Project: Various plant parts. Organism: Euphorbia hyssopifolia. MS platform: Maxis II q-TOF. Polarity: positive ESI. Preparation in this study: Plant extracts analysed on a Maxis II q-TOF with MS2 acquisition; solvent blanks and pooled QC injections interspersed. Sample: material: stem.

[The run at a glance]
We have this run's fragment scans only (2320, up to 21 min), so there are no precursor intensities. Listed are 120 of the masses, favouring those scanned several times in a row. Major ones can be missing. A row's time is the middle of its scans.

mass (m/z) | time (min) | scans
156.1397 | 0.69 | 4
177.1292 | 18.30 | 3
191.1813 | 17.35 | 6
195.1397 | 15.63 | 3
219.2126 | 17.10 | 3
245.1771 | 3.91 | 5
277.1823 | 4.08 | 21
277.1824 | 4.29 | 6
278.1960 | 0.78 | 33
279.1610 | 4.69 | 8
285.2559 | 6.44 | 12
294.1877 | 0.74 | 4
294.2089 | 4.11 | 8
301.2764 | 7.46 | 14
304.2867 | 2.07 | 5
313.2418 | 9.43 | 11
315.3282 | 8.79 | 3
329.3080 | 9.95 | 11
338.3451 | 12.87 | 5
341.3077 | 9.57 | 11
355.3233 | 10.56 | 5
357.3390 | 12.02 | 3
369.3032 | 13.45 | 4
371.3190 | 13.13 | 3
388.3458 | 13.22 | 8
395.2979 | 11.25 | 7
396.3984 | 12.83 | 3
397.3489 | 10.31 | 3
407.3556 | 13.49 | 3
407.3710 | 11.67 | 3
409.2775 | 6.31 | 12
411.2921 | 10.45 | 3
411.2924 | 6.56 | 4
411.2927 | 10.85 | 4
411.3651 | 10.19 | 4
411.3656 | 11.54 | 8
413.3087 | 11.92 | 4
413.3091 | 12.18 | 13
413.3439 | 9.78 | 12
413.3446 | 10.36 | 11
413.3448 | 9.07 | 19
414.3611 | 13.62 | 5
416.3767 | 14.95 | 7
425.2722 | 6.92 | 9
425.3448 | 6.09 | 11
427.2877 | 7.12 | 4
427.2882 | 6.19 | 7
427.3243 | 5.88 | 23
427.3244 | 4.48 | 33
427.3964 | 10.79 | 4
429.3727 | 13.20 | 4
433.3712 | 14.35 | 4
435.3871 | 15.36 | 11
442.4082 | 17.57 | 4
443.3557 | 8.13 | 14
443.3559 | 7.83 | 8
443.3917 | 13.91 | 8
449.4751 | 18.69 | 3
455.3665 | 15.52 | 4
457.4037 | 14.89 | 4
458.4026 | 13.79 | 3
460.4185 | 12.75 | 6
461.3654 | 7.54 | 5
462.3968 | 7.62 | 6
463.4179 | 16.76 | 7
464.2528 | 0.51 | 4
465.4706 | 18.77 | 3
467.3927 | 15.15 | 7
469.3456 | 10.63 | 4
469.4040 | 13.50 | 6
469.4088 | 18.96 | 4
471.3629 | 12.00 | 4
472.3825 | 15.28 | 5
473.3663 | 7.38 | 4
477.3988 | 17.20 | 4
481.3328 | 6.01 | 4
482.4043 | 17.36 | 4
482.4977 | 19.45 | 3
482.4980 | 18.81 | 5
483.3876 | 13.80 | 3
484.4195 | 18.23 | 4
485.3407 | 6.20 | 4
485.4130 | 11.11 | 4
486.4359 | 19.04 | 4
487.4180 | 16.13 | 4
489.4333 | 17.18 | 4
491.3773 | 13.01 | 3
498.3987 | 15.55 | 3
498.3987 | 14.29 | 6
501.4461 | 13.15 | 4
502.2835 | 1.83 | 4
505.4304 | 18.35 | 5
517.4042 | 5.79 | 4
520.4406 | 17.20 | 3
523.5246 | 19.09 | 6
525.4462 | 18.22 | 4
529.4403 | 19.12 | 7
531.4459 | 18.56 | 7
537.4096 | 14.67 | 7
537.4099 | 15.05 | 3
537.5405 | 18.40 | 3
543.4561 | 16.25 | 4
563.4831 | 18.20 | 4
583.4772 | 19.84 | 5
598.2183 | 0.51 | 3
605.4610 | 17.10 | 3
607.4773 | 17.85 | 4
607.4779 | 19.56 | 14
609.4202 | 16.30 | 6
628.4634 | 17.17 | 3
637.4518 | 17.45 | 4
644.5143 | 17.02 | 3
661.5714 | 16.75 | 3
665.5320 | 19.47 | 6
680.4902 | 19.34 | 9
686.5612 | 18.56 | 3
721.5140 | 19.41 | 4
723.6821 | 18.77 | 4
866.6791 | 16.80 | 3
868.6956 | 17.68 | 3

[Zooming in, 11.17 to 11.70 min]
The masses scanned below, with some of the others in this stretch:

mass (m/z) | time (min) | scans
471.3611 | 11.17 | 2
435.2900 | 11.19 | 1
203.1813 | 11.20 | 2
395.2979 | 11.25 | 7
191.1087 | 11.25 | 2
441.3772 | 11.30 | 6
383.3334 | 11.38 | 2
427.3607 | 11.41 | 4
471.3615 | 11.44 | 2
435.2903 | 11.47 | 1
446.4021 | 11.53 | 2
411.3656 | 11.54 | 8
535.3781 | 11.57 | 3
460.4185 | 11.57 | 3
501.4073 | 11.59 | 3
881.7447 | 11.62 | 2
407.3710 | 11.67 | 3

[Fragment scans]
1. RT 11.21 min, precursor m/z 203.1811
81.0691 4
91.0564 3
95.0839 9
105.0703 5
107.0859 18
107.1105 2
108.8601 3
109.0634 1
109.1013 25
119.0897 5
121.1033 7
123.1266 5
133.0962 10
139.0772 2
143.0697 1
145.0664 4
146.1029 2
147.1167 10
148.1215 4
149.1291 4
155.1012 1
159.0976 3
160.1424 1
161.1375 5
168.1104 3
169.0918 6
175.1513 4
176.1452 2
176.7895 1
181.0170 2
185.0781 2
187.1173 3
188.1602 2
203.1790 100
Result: Composition C15H23+; not identified further. A better scan would help confirm this.

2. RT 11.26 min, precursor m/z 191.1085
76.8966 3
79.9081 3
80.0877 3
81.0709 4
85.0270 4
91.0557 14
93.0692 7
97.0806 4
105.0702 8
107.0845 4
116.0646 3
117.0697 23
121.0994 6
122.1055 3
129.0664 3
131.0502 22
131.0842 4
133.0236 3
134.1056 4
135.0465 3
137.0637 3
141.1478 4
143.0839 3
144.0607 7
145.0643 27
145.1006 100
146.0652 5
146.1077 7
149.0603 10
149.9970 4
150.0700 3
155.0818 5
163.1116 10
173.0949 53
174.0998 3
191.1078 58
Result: Composition C12H15O2+; not identified further. Possibly formed in the source.
Fragment ions: 191.1078 = C12H15O2+ precursor; 163.1116 = C11H15O+ (CO lost); 149.0603 = C9H9O2+ (C3H6 lost); 145.1006 = C11H13+ (CH2O2 lost); 145.0643 = C10H9O+ (C2H6O lost); 117.0697 = C9H9+ (C3H6O2 lost); 105.0702 = C8H9+ (C4H6O2 lost); 93.0692 = C7H9+ (C5H6O2 lost)

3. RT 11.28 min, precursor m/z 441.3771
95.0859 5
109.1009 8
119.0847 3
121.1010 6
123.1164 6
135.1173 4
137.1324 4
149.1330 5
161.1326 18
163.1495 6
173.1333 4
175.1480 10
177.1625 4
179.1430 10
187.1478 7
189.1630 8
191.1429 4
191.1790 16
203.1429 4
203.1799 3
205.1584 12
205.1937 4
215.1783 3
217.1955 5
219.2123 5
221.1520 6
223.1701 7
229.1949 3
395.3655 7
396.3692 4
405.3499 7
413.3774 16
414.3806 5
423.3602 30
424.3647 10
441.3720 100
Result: Composition C30H49O2+; not identified further. Class: Prenol lipids.
Fragment ions: 441.3720 = C30H49O2+ precursor; 423.3602 = C30H47O+ (H2O lost); 413.3774 = C29H49O+ (CO lost); 405.3499 = C30H45+ (2 H2O lost); 395.3655 = C29H47+ (CH2O2 lost); 229.1949 = C17H25+; 223.1701 = C14H23O2+; 217.1955 = C16H25+; 205.1584 = C14H21O+; 203.1429 = C14H19O+; 191.1790 = C14H23+; 191.1429 = C13H19O+; 189.1630 = C14H21+; 187.1478 = C14H19+; 179.1430 = C12H19O+; 175.1480 = C13H19+; 173.1333 = C13H17+; 161.1326 = C12H17+; 137.1324 = C10H17+; 119.0847 = C9H11+; 109.1009 = C8H13+; 95.0859 = C7H11+

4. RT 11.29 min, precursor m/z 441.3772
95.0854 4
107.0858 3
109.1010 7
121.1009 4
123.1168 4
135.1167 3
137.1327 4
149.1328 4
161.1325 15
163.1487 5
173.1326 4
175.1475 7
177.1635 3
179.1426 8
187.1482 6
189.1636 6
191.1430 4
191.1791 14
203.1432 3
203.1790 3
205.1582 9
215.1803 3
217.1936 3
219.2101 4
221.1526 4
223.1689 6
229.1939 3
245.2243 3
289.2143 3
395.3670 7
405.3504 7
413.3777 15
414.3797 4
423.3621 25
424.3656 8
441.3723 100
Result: Composition C30H49O2+; not identified further. Class: Prenol lipids.
Fragment ions: 441.3723 = C30H49O2+ precursor; 423.3621 = C30H47O+ (H2O lost); 413.3777 = C29H49O+ (CO lost); 405.3504 = C30H45+ (2 H2O lost); 395.3670 = C29H47+ (CH2O2 lost); 223.1689 = C14H23O2+; 221.1526 = C14H21O2+; 219.2101 = C16H27+; 215.1803 = C16H23+; 205.1582 = C14H21O+; 203.1432 = C14H19O+; 191.1791 = C14H23+; 191.1430 = C13H19O+; 189.1636 = C14H21+; 187.1482 = C14H19+; 179.1426 = C12H19O+; 177.1635 = C13H21+; 175.1475 = C13H19+; 173.1326 = C13H17+; 161.1325 = C12H17+; 137.1327 = C10H17+; 109.1010 = C8H13+; 107.0858 = C8H11+; 95.0854 = C7H11+

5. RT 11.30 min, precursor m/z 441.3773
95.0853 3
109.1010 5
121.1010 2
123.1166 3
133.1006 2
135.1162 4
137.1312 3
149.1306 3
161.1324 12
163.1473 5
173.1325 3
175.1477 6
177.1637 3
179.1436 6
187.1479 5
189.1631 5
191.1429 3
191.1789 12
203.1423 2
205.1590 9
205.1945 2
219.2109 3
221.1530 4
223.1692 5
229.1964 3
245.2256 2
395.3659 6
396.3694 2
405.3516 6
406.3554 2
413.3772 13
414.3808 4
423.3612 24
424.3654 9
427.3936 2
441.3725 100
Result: Composition C30H49O2+; not identified further. Class: Prenol lipids.
Fragment ions: 441.3725 = C30H49O2+ precursor; 423.3612 = C30H47O+ (H2O lost); 413.3772 = C29H49O+ (CO lost); 405.3516 = C30H45+ (2 H2O lost); 395.3659 = C29H47+ (CH2O2 lost); 245.2256 = C18H29+; 223.1692 = C14H23O2+; 221.1530 = C14H21O2+; 219.2109 = C16H27+; 205.1945 = C15H25+; 205.1590 = C14H21O+; 203.1423 = C14H19O+; 191.1789 = C14H23+; 191.1429 = C13H19O+; 189.1631 = C14H21+; 187.1479 = C14H19+; 179.1436 = C12H19O+; 177.1637 = C13H21+; 175.1477 = C13H19+; 173.1325 = C13H17+; 161.1324 = C12H17+; 133.1006 = C10H13+; 109.1010 = C8H13+; 95.0853 = C7H11+

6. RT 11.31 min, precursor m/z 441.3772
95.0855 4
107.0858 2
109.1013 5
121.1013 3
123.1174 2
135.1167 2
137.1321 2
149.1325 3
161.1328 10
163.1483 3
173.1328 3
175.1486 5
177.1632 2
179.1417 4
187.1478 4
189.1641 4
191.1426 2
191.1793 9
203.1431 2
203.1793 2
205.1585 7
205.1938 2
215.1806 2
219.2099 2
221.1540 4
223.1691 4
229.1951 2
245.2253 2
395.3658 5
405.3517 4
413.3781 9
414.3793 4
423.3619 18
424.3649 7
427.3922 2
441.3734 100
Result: Composition C30H49O2+; not identified further. Class: Prenol lipids.
Fragment ions: 441.3734 = C30H49O2+ precursor; 423.3619 = C30H47O+ (H2O lost); 413.3781 = C29H49O+ (CO lost); 405.3517 = C30H45+ (2 H2O lost); 395.3658 = C29H47+ (CH2O2 lost); 245.2253 = C18H29+; 229.1951 = C17H25+; 223.1691 = C14H23O2+; 221.1540 = C14H21O2+; 219.2099 = C16H27+; 205.1585 = C14H21O+; 203.1431 = C14H19O+; 191.1793 = C14H23+; 191.1426 = C13H19O+; 189.1641 = C14H21+; 187.1478 = C14H19+; 177.1632 = C13H21+; 175.1486 = C13H19+; 173.1328 = C13H17+; 161.1328 = C12H17+; 137.1321 = C10H17+; 109.1013 = C8H13+; 107.0858 = C8H11+; 95.0855 = C7H11+

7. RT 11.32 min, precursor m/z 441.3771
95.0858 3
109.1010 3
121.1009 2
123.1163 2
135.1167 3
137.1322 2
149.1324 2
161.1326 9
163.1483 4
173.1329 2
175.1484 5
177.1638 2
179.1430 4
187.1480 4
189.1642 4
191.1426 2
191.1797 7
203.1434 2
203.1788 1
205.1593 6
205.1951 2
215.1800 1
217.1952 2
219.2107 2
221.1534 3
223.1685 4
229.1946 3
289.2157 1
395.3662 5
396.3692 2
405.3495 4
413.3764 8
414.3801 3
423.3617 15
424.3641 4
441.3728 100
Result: Composition C30H49O2+; not identified further. Class: Prenol lipids.
Fragment ions: 441.3728 = C30H49O2+ precursor; 423.3617 = C30H47O+ (H2O lost); 413.3764 = C29H49O+ (CO lost); 405.3495 = C30H45+ (2 H2O lost); 395.3662 = C29H47+ (CH2O2 lost); 289.2157 = C19H29O2+; 229.1946 = C17H25+; 223.1685 = C14H23O2+; 221.1534 = C14H21O2+; 219.2107 = C16H27+; 217.1952 = C16H25+; 215.1800 = C16H23+; 205.1951 = C15H25+; 205.1593 = C14H21O+; 203.1434 = C14H19O+; 191.1797 = C14H23+; 191.1426 = C13H19O+; 189.1642 = C14H21+; 187.1480 = C14H19+; 179.1430 = C12H19O+; 177.1638 = C13H21+; 175.1484 = C13H19+; 173.1329 = C13H17+; 161.1326 = C12H17+; 137.1322 = C10H17+; 109.1010 = C8H13+; 95.0858 = C7H11+

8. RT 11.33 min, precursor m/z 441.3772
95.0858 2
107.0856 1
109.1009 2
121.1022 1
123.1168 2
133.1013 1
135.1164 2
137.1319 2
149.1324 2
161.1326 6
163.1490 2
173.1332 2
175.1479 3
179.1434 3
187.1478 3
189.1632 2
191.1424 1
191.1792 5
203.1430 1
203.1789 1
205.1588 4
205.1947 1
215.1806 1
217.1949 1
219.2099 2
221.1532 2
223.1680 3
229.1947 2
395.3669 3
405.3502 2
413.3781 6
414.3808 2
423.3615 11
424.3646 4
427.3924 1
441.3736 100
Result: Composition C30H49O2+; not identified further. Class: Prenol lipids.
Fragment ions: 441.3736 = C30H49O2+ precursor; 423.3615 = C30H47O+ (H2O lost); 413.3781 = C29H49O+ (CO lost); 405.3502 = C30H45+ (2 H2O lost); 395.3669 = C29H47+ (CH2O2 lost); 229.1947 = C17H25+; 221.1532 = C14H21O2+; 219.2099 = C16H27+; 217.1949 = C16H25+; 205.1947 = C15H25+; 205.1588 = C14H21O+; 203.1430 = C14H19O+; 191.1792 = C14H23+; 191.1424 = C13H19O+; 189.1632 = C14H21+; 187.1478 = C14H19+; 179.1434 = C12H19O+; 175.1479 = C13H19+; 173.1332 = C13H17+; 161.1326 = C12H17+; 137.1319 = C10H17+; 133.1013 = C10H13+; 109.1009 = C8H13+; 107.0856 = C8H11+; 95.0858 = C7H11+

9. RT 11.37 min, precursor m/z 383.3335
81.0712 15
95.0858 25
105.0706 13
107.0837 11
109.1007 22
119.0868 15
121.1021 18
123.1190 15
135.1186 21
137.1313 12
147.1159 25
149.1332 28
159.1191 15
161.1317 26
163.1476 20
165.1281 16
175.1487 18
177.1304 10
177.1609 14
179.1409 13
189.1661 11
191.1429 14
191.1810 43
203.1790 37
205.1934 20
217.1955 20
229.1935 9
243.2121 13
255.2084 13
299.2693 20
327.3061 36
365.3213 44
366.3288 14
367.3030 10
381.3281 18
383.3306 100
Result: Composition C27H43O+; not identified further.
Fragment ions: 366.3288 = C27H42+•; 365.3213 = C27H41+ (H2O lost); 327.3061 = C24H39+ (C3H4O lost); 217.1955 = C16H25+; 191.1429 = C13H19O+; 175.1487 = C13H19+; 165.1281 = C11H17O+; 161.1317 = C12H17+; 109.1007 = C8H13+; 105.0706 = C8H9+; 95.0858 = C7H11+

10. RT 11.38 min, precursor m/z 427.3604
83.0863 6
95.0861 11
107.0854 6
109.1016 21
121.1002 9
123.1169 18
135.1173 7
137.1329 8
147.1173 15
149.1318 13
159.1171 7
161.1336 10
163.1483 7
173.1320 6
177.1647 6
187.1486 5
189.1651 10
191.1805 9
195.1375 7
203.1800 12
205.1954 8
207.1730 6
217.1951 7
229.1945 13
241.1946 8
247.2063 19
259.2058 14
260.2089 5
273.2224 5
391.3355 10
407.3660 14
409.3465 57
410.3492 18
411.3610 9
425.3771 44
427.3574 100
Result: Composition C29H47O2+; not identified further.
Fragment ions: 427.3574 = C29H47O2+ precursor; 409.3465 = C29H45O+ (H2O lost); 391.3355 = C29H43+ (2 H2O lost); 273.2224 = C19H29O+; 259.2058 = C18H27O+; 247.2063 = C17H27O+; 241.1946 = C18H25+; 229.1945 = C17H25+; 217.1951 = C16H25+; 205.1954 = C15H25+; 195.1375 = C12H19O2+; 187.1486 = C14H19+; 177.1647 = C13H21+; 173.1320 = C13H17+; 159.1171 = C12H15+; 137.1329 = C10H17+; 109.1016 = C8H13+; 107.0854 = C8H11+; 95.0861 = C7H11+; 83.0863 = C6H11+

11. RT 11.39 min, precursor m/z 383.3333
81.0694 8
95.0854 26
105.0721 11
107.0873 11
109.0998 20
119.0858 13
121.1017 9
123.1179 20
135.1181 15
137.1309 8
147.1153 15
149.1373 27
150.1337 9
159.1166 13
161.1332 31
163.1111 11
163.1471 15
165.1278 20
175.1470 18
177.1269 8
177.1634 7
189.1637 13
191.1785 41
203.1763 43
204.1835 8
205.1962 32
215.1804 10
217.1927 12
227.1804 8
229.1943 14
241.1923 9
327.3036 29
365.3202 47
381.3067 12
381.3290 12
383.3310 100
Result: Composition C27H43O+; not identified further.
Fragment ions: 365.3202 = C27H41+ (H2O lost); 327.3036 = C24H39+ (C3H4O lost); 229.1943 = C17H25+; 227.1804 = C17H23+; 215.1804 = C16H23+; 191.1785 = C14H23+; 189.1637 = C14H21+; 177.1634 = C13H21+; 177.1269 = C12H17O+; 165.1278 = C11H17O+; 163.1111 = C11H15O+; 161.1332 = C12H17+; 159.1166 = C12H15+; 119.0858 = C9H11+; 95.0854 = C7H11+; 81.0694 = C6H9+

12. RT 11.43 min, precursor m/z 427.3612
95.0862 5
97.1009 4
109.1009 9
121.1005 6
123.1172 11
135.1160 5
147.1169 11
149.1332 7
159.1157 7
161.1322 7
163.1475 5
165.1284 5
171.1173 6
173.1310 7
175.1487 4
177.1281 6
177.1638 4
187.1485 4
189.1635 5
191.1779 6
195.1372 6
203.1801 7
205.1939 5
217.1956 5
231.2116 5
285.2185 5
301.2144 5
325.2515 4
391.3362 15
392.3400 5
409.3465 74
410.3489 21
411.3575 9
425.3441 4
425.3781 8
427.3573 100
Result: Composition C29H47O2+; not identified further. Class: Steroids and steroid derivatives.
Fragment ions: 427.3573 = C29H47O2+ precursor; 409.3465 = C29H45O+ (H2O lost); 391.3362 = C29H43+ (2 H2O lost); 325.2515 = C23H33O+; 231.2116 = C17H27+; 217.1956 = C16H25+; 195.1372 = C12H19O2+; 189.1635 = C14H21+; 187.1485 = C14H19+; 177.1638 = C13H21+; 177.1281 = C12H17O+; 175.1487 = C13H19+; 171.1173 = C13H15+; 161.1322 = C12H17+; 109.1009 = C8H13+; 97.1009 = C7H13+; 95.0862 = C7H11+

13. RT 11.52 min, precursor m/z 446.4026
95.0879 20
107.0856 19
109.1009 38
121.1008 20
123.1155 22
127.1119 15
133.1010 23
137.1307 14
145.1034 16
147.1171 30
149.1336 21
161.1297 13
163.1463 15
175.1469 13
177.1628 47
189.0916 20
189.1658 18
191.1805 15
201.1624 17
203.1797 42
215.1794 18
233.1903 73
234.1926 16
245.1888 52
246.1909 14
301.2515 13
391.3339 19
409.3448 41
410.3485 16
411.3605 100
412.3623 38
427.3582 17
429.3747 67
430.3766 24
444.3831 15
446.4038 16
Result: Ion C29H52NO2+, likely [M+NH4]+ of C29H48O2; structure open.
Fragment ions: 446.4038 = C29H52NO2+ precursor; 429.3747 = C29H49O2+ (NH3 lost); 411.3605 = C29H47O+ (H2O + NH3 lost); 301.2515 = C21H33O+; 245.1888 = C17H25O+; 233.1903 = C16H25O+; 215.1794 = C16H23+; 189.0916 = C12H13O2+; 177.1628 = C13H21+; 133.1010 = C10H13+; 127.1119 = C8H15O+; 109.1009 = C8H13+; 107.0856 = C8H11+

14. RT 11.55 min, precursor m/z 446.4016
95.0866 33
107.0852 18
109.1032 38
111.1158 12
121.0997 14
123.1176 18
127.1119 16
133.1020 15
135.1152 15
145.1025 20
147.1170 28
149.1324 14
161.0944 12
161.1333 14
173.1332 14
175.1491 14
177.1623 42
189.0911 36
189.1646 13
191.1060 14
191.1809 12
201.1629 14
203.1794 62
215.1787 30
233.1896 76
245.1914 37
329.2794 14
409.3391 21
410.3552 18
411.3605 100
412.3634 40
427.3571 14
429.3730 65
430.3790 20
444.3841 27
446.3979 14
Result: Ion C29H52NO2+, likely [M+NH4]+ of C29H48O2; structure open.
Fragment ions: 446.3979 = C29H52NO2+ precursor; 429.3730 = C29H49O2+ (NH3 lost); 411.3605 = C29H47O+ (H2O + NH3 lost); 410.3552 = C29H46O+•; 233.1896 = C16H25O+; 215.1787 = C16H23+; 201.1629 = C15H21+; 191.1060 = C12H15O2+; 189.1646 = C14H21+; 189.0911 = C12H13O2+; 173.1332 = C13H17+; 161.1333 = C12H17+; 133.1020 = C10H13+; 127.1119 = C8H15O+; 107.0852 = C8H11+

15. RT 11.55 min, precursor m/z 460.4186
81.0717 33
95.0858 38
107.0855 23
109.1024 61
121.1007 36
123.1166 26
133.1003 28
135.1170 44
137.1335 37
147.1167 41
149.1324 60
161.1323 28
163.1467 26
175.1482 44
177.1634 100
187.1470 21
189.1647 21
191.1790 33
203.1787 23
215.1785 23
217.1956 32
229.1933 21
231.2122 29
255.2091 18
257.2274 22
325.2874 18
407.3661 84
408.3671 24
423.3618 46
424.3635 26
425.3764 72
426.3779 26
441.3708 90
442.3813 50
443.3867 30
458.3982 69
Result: Ion C30H54NO2+, likely [M+NH4]+ of C30H50O2; structure open.
Possible structures for C30H50O2 [M+NH4]+ (probability): diepoxysqualene, CC(=CCCC=C(C)CCC=C(C)CCC1OC1(C)C)CCC=C(C)CCC1OC1(C)C 0.10; CC(=CCCC=C(C)CCC1OC1(C)C)CCC=C(C)CCC=C(C)CCC1OC1(C)C 0.04; Lup-20(29)-ene-2alpha,3beta-diol, C=C(C)C1CCC2(C)CCC3(C)C(CCC4C5(C)CC(O)C(O)C(C)(C)C5CCC43C)C12 0.03; none of these 0.83
Fragment ions: 443.3867 = C30H51O2+ (NH3 lost); 442.3813 = C30H50O2+•; 425.3764 = C30H49O+ (H2O + NH3 lost); 407.3661 = C30H47+ (2 H2O + NH3 lost); 257.2274 = C19H29+; 217.1956 = C16H25+; 215.1785 = C16H23+; 191.1790 = C14H23+; 189.1647 = C14H21+; 177.1634 = C13H21+; 175.1482 = C13H19+; 161.1323 = C12H17+; 133.1003 = C10H13+; 107.0855 = C8H11+; 95.0858 = C7H11+

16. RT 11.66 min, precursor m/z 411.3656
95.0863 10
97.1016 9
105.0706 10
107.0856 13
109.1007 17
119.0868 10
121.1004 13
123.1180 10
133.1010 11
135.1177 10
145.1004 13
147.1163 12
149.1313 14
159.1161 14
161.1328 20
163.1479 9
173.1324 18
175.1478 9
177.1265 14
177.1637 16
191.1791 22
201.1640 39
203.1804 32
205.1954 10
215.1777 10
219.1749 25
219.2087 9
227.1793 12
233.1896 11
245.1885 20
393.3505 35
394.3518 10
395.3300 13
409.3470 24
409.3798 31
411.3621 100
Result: Appears at about the same time as scan 13, and together they fit one molecule, C29H48O2, as [M+NH4]+ there and [M+H-H2O]+ here. So this ion is probably C29H47O+.
Fragment ions: 411.3621 = C29H47O+ precursor; 395.3300 = C28H43O+ (CH4 lost); 393.3505 = C29H45+ (H2O lost); 233.1896 = C16H25O+; 227.1793 = C17H23+; 219.1749 = C15H23O+; 205.1954 = C15H25+; 201.1640 = C15H21+; 191.1791 = C14H23+; 177.1637 = C13H21+; 177.1265 = C12H17O+; 175.1478 = C13H19+; 173.1324 = C13H17+; 161.1328 = C12H17+; 159.1161 = C12H15+; 145.1004 = C11H13+; 133.1010 = C10H13+; 109.1007 = C8H13+; 107.0856 = C8H11+; 105.0706 = C8H9+; 97.1016 = C7H13+; 95.0863 = C7H11+

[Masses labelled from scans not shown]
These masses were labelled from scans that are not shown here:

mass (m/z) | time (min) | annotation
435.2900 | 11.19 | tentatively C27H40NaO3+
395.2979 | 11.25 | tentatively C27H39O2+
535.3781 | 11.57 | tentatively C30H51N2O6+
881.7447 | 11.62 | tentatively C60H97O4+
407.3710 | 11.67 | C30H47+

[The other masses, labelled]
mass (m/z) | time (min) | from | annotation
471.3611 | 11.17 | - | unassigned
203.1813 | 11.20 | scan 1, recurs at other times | probably C15H23+ (perhaps background, or a peak's tail)
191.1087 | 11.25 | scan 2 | probably C12H15O2+
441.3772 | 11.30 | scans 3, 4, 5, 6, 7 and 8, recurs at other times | C30H49O2+ (perhaps background, or a peak's tail)
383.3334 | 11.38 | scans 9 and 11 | C27H43O+
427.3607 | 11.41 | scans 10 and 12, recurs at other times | C29H47O2+ (perhaps background, or a peak's tail)
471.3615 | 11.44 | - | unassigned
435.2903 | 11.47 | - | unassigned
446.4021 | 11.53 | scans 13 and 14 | probably C29H48O2 [M+NH4]+
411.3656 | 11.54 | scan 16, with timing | probably [M+H-H2O]+ of the molecule that gives 446.4021 (C29H48O2)
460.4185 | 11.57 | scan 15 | probably C30H50O2 [M+NH4]+
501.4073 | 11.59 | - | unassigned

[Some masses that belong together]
- At 11.53 min, 2 masses probably come from one molecule, C29H48O2: 446.4021 [M+NH4]+ and 411.3656 [M+H-H2O]+.